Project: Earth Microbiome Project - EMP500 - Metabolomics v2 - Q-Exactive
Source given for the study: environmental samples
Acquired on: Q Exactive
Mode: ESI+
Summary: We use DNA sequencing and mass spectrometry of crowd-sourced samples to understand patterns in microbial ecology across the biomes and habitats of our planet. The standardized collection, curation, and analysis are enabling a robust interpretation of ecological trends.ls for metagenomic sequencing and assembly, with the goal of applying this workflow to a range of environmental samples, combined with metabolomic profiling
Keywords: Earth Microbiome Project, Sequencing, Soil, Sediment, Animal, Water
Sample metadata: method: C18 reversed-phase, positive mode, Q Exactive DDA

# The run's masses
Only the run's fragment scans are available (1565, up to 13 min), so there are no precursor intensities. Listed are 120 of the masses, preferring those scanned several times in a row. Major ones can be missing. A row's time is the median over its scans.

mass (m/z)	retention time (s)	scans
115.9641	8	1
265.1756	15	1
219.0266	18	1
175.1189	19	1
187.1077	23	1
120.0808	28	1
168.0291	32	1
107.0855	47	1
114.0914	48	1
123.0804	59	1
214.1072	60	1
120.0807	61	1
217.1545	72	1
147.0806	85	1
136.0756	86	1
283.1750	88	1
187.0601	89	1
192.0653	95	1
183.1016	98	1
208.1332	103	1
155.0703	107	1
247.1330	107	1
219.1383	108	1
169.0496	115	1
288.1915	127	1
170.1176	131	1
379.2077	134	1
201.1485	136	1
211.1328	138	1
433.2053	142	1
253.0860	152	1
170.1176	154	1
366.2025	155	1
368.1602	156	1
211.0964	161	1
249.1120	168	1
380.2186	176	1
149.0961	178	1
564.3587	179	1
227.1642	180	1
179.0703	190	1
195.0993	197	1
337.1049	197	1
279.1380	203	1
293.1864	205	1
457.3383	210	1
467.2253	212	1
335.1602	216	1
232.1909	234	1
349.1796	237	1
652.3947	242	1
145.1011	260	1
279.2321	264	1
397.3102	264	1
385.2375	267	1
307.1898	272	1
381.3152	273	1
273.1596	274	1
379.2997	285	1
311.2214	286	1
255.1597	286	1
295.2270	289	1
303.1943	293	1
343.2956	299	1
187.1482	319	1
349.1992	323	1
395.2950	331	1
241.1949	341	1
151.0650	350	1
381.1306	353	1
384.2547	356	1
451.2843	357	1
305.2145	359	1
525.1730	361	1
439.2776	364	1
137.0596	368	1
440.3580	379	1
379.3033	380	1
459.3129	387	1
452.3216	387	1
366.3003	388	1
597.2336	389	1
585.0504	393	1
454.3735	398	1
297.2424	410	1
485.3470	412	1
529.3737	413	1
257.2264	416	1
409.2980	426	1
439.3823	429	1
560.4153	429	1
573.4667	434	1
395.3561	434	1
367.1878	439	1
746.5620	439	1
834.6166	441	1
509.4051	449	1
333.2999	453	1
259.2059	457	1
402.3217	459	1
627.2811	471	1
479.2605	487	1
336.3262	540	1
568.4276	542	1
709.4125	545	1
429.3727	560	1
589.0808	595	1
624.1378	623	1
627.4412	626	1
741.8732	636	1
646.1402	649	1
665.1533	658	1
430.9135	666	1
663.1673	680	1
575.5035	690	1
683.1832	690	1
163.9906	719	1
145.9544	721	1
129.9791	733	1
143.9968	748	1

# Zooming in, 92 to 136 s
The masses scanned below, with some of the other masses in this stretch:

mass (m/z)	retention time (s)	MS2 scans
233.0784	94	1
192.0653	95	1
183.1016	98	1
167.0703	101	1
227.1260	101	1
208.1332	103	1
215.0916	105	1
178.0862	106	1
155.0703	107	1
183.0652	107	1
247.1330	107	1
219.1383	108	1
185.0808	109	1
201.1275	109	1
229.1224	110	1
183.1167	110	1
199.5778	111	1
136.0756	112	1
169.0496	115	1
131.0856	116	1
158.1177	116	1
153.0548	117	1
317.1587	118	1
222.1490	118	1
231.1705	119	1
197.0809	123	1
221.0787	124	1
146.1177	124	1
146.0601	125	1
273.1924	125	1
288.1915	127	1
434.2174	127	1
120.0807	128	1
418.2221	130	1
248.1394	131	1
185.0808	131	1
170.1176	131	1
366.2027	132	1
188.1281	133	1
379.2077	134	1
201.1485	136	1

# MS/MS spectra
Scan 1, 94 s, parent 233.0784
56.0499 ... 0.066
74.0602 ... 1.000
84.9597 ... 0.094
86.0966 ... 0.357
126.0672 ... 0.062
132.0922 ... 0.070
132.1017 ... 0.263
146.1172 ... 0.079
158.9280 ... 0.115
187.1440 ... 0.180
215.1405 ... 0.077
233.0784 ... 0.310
Low-mass fragments fit 86.0966 C5H12N+, 74.0602 C3H8NO+, 56.0499 C3H6N+. Possible markers: 86.0966 (leucine or isoleucine immonium).

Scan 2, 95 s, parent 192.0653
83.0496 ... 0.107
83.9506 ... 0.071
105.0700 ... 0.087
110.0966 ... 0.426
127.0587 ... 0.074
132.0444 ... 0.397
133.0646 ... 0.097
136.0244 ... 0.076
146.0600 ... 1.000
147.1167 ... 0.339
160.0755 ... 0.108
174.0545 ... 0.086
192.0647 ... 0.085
Tentative composition C10H10NO3+. Confidence 0.70.
Structure candidates for C10H9NO3 [M+H]+, most likely first:
0.26 5-hydroxyindole-3-acetic acid, O=C(O)Cc1c[nH]c2ccc(O)cc12
0.74 none of these
Peak assignments:
83.0496 = C5H7O+
105.0700 = C8H9+ (loss of C2HNO3)
132.0444 = C8H6NO+ (loss of C2H4O2)
133.0646 = C9H9O+ (loss of CHNO2)
146.0600 = C9H8NO+ (loss of CH2O2)
174.0545 = C10H8NO2+ (loss of H2O)
192.0647 = C10H10NO3+ precursor

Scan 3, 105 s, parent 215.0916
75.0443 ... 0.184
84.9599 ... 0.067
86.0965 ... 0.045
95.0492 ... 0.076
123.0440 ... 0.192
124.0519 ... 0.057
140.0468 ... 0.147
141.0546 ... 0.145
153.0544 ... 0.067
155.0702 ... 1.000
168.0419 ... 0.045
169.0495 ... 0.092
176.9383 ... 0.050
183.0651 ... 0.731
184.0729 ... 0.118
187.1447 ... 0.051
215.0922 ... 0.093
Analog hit: 3,4,5-Trimethoxyphenol | COc1cc(O)cc(OC)c1OC | [M+H]+ | delta +30.0106 | +CH2O. (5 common, 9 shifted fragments) Likely C10H14O5, observed as [M+H]+. The formula is firmer than the structure.
Peak assignments:
75.0443 = C3H7O2+
95.0492 = C6H7O+
123.0440 = C7H7O2+ (loss of C3H8O3)
140.0468 = C7H8O3+•
141.0546 = C7H9O3+ (loss of C3H6O2)
153.0544 = C8H9O3+ (loss of C2H6O2)
155.0702 = C8H11O3+ (loss of C2H4O2)
169.0495 = C8H9O4+ (loss of C2H6O)
183.0651 = C9H11O4+ (loss of CH4O)
215.0922 = C10H15O5+ precursor

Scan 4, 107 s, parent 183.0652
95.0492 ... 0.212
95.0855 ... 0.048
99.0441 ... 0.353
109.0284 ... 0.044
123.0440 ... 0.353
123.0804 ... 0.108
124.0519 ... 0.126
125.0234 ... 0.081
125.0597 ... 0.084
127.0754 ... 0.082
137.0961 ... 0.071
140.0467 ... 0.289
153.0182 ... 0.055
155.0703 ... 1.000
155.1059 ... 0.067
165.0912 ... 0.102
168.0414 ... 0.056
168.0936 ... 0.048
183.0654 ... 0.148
Composition C9H11O4+; not identified further. Confidence 1.00. Class: Phenols.
Peak assignments:
95.0492 = C6H7O+ (loss of C3H4O3)
95.0855 = C7H11+ (loss of C2O4)
99.0441 = C5H7O2+ (loss of C4H4O2)
109.0284 = C6H5O2+ (loss of C3H6O2)
123.0440 = C7H7O2+ (loss of C2H4O2)
124.0519 = C7H8O2+•
125.0234 = C6H5O3+ (loss of C3H6O)
125.0597 = C7H9O2+ (loss of C2H2O2)
127.0754 = C7H11O2+ (loss of C2O2)
140.0467 = C7H8O3+•
153.0182 = C7H5O4+ (loss of C2H6)
155.0703 = C8H11O3+ (loss of CO)
183.0654 = C9H11O4+ precursor

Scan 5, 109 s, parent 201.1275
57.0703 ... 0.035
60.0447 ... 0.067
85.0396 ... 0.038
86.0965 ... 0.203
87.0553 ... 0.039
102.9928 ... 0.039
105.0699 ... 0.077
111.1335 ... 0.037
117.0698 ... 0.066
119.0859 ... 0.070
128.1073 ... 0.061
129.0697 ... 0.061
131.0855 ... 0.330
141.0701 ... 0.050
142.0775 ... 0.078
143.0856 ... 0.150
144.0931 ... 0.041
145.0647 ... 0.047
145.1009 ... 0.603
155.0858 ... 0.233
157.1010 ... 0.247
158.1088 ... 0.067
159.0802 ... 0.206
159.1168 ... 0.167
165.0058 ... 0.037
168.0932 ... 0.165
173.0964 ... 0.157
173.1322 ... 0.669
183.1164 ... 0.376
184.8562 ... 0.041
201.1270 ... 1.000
Precursor loses H2O to 183.1164, CO to 173.1322, C3H6 to 159.0802, C2H6O to 155.0858. Low-mass fragments fit 173.1322 C13H17+, 159.1168 C12H15+, 157.1010 C12H13+, 155.0858 C12H11+, 145.1009 C11H13+, 143.0856 C11H11+, 141.0701 C11H9+, 131.0855 C10H11+, 129.0697 C10H9+, 119.0859 C9H11+, 117.0698 C9H9+, 105.0699 C8H9+, 57.0703 C4H9+.

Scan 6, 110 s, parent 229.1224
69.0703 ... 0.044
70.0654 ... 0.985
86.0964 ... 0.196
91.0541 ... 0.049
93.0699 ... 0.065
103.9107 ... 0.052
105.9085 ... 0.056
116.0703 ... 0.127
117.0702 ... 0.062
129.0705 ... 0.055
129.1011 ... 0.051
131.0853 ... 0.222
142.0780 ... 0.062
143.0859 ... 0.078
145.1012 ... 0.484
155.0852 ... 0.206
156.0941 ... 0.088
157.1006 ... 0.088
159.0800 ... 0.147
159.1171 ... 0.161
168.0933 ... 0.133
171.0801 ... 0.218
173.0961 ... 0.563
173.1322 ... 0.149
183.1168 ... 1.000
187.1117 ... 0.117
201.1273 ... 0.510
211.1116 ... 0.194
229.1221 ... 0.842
Precursor loses H2O to 211.1116, CO to 201.1273, C2H2O to 187.1117, CH2O2 to 183.1168. Low-mass fragments fit 173.1322 C13H17+, 171.0801 C12H11O+, 159.1171 C12H15+, 159.0800 C11H11O+, 155.0852 C12H11+, 145.1012 C11H13+, 143.0859 C11H11+, 131.0853 C10H11+, 117.0702 C9H9+, 93.0699 C7H9+, 86.0964 C5H12N+, 70.0654 C4H8N+. Possible markers: 86.0964 (leucine or isoleucine immonium), 70.0654 (proline immonium).

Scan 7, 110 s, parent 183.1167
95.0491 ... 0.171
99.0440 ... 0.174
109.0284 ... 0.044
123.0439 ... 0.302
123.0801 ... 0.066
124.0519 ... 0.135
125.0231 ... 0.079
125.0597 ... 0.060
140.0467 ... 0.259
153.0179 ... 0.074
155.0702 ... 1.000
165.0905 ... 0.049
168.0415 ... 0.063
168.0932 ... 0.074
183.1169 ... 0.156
Tentative composition C14H15+. This scan alone may not settle the call. Much of the strong signal is not assigned to this ion.

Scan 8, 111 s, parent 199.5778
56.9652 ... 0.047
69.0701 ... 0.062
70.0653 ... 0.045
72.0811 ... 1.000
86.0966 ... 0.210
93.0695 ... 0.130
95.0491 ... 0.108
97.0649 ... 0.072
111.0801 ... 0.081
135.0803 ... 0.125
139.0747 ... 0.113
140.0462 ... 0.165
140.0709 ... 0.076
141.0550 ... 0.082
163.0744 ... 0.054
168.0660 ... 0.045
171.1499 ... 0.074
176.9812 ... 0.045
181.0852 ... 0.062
No confident match or formula.

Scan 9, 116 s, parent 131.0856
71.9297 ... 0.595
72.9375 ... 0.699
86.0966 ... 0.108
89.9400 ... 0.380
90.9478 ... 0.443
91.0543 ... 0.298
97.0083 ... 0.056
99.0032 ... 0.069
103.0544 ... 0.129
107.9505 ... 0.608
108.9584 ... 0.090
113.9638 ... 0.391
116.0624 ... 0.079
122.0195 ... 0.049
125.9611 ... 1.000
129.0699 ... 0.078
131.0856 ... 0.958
Precursor loses C2H4 to 103.0544. Low-mass fragments fit 129.0699 C10H9+, 103.0544 C8H7+, 91.0543 C7H7+. Possible markers: 91.0543 (benzyl or tropylium).

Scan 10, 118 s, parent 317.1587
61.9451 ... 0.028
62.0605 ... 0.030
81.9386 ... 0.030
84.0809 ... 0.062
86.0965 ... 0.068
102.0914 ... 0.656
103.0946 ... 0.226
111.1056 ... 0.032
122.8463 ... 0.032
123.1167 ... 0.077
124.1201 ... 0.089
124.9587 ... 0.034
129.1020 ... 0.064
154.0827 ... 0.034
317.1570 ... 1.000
Low-mass fragments fit 129.1020 C6H13N2O+, 123.1167 C9H15+, 102.0914 C5H12NO+, 86.0965 C5H12N+, 84.0809 C5H10N+.

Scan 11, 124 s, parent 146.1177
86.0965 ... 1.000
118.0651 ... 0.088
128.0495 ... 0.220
Composition C7H16NO2+; not identified further. Confidence 0.98. Class: Carboxylic acids and derivatives. This scan alone may not settle the call.
Peak assignments:
86.0965 = C5H12N+ (loss of C2H4O2)

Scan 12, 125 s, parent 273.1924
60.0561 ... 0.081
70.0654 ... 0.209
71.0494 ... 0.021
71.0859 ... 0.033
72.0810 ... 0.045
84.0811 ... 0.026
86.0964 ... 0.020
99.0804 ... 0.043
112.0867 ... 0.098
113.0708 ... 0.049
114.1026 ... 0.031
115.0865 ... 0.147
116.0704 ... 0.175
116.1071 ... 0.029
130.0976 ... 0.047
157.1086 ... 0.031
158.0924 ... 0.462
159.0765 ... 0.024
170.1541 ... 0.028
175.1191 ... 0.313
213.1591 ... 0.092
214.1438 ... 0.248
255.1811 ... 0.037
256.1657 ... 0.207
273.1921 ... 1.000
Level 2: Arg-C6:0 | C12H24N4O3 | [M+H]+ | C(CCC(NC(=O)CCCCC)C(=O)O)N=C(N)N.
Peak assignments:
70.0654 = C4H8N+
71.0494 = C4H7O+
71.0859 = C5H11+
72.0810 = C4H10N+
99.0804 = C6H11O+
112.0867 = C5H10N3+
113.0708 = C5H9N2O+
114.1026 = C5H12N3+
115.0865 = C5H11N2O+
116.0704 = C5H10NO2+
116.1071 = C6H14NO+
130.0976 = C5H12N3O+
157.1086 = C6H13N4O+
158.0924 = C6H12N3O2+
159.0765 = C6H11N2O3+
170.1541 = C10H20NO+
175.1191 = C6H15N4O2+ (loss of C6H10O)
213.1591 = C11H21N2O2+ (loss of CH4N2O)
214.1438 = C11H20NO3+ (loss of CH5N3)
256.1657 = C12H22N3O3+ (loss of NH3)
273.1921 = C12H25N4O3+ precursor

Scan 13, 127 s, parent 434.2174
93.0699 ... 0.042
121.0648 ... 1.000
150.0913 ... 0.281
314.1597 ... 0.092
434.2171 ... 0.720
The ion is best explained as C23H32NO7+.
Peak assignments:
93.0699 = C7H9+
121.0648 = C8H9O+
150.0913 = C9H12NO+
314.1597 = C15H24NO6+
434.2171 = C23H32NO7+ precursor

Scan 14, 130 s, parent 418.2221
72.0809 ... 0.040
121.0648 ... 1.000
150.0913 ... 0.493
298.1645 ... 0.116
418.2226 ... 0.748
Composition C23H32NO6+; not identified further. Confidence 0.97.
Peak assignments:
72.0809 = C4H10N+
121.0648 = C8H9O+
150.0913 = C9H12NO+
298.1645 = C15H24NO5+
418.2226 = C23H32NO6+ precursor

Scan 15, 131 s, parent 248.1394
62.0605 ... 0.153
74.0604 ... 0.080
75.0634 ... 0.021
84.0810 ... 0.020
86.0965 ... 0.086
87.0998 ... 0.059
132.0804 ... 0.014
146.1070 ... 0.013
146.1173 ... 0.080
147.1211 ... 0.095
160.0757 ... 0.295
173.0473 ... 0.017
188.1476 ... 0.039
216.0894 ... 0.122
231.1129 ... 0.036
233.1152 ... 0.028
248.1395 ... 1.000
Tentative composition C13H18N3O2+. Confidence 0.79.
Peak assignments:
62.0605 = C2H8NO+
74.0604 = C3H8NO+
84.0810 = C5H10N+
86.0965 = C5H12N+
132.0804 = C9H10N+
160.0757 = C10H10NO+ (loss of C3H8N2O)
216.0894 = C12H12N2O2+•
231.1129 = C13H15N2O2+ (loss of NH3)
248.1395 = C13H18N3O2+ precursor

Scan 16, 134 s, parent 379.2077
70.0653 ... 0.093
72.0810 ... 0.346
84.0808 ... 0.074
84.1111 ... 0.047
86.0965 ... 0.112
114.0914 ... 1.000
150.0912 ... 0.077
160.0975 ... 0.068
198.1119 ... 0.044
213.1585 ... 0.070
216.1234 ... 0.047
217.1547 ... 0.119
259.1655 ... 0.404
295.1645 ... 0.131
Ion C16H31N2O8+, likely [M+H]+ of C16H30N2O8; structure open. Confidence 0.98.
Peak assignments:
70.0653 = C4H8N+
72.0810 = C4H10N+
84.0808 = C5H10N+
86.0965 = C5H12N+
114.0914 = C6H12NO+
150.0912 = C9H12NO+
160.0975 = C7H14NO3+
198.1119 = C10H16NO3+
216.1234 = C10H18NO4+
217.1547 = C10H21N2O3+
259.1655 = C12H23N2O4+
295.1645 = C15H23N2O4+

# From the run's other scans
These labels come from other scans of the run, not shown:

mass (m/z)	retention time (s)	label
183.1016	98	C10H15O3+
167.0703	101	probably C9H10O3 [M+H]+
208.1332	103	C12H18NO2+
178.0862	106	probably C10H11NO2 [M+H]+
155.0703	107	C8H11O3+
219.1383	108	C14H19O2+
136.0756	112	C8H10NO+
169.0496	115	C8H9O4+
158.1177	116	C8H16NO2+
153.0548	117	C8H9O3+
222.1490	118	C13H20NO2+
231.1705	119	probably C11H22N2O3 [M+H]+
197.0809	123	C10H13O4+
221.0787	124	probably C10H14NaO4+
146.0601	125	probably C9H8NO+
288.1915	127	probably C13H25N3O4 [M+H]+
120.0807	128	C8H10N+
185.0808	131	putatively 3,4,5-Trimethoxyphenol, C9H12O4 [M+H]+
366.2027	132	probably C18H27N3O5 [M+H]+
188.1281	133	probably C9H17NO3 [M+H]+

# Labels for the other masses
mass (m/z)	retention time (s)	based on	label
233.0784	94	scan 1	not assigned
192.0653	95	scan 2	tentatively C10H10NO3+
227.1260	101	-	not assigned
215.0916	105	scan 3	probably C10H14O5 [M+H]+
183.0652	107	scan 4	C9H11O4+
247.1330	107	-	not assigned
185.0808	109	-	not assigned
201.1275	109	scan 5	not assigned
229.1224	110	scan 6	not assigned
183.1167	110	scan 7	tentatively C14H15+ (the spectrum may be mixed)
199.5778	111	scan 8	not assigned
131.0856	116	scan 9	not assigned
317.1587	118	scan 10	not assigned
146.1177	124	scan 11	probably C7H16NO2+
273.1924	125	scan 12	putatively Arg-C6:0, C12H24N4O3 [M+H]+
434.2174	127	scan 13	C23H32NO7+
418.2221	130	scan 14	C23H32NO6+
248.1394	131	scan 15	tentatively C13H18N3O2+
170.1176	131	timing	probably [M+H-H2O]+ of the molecule that gives 188.1281 (C9H17NO3)
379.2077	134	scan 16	probably C16H30N2O8 [M+H]+
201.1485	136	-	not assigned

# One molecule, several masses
- At 133 s, 2 masses probably come from one molecule, C9H17NO3: 188.1281 [M+H]+ and 170.1176 [M+H-H2O]+.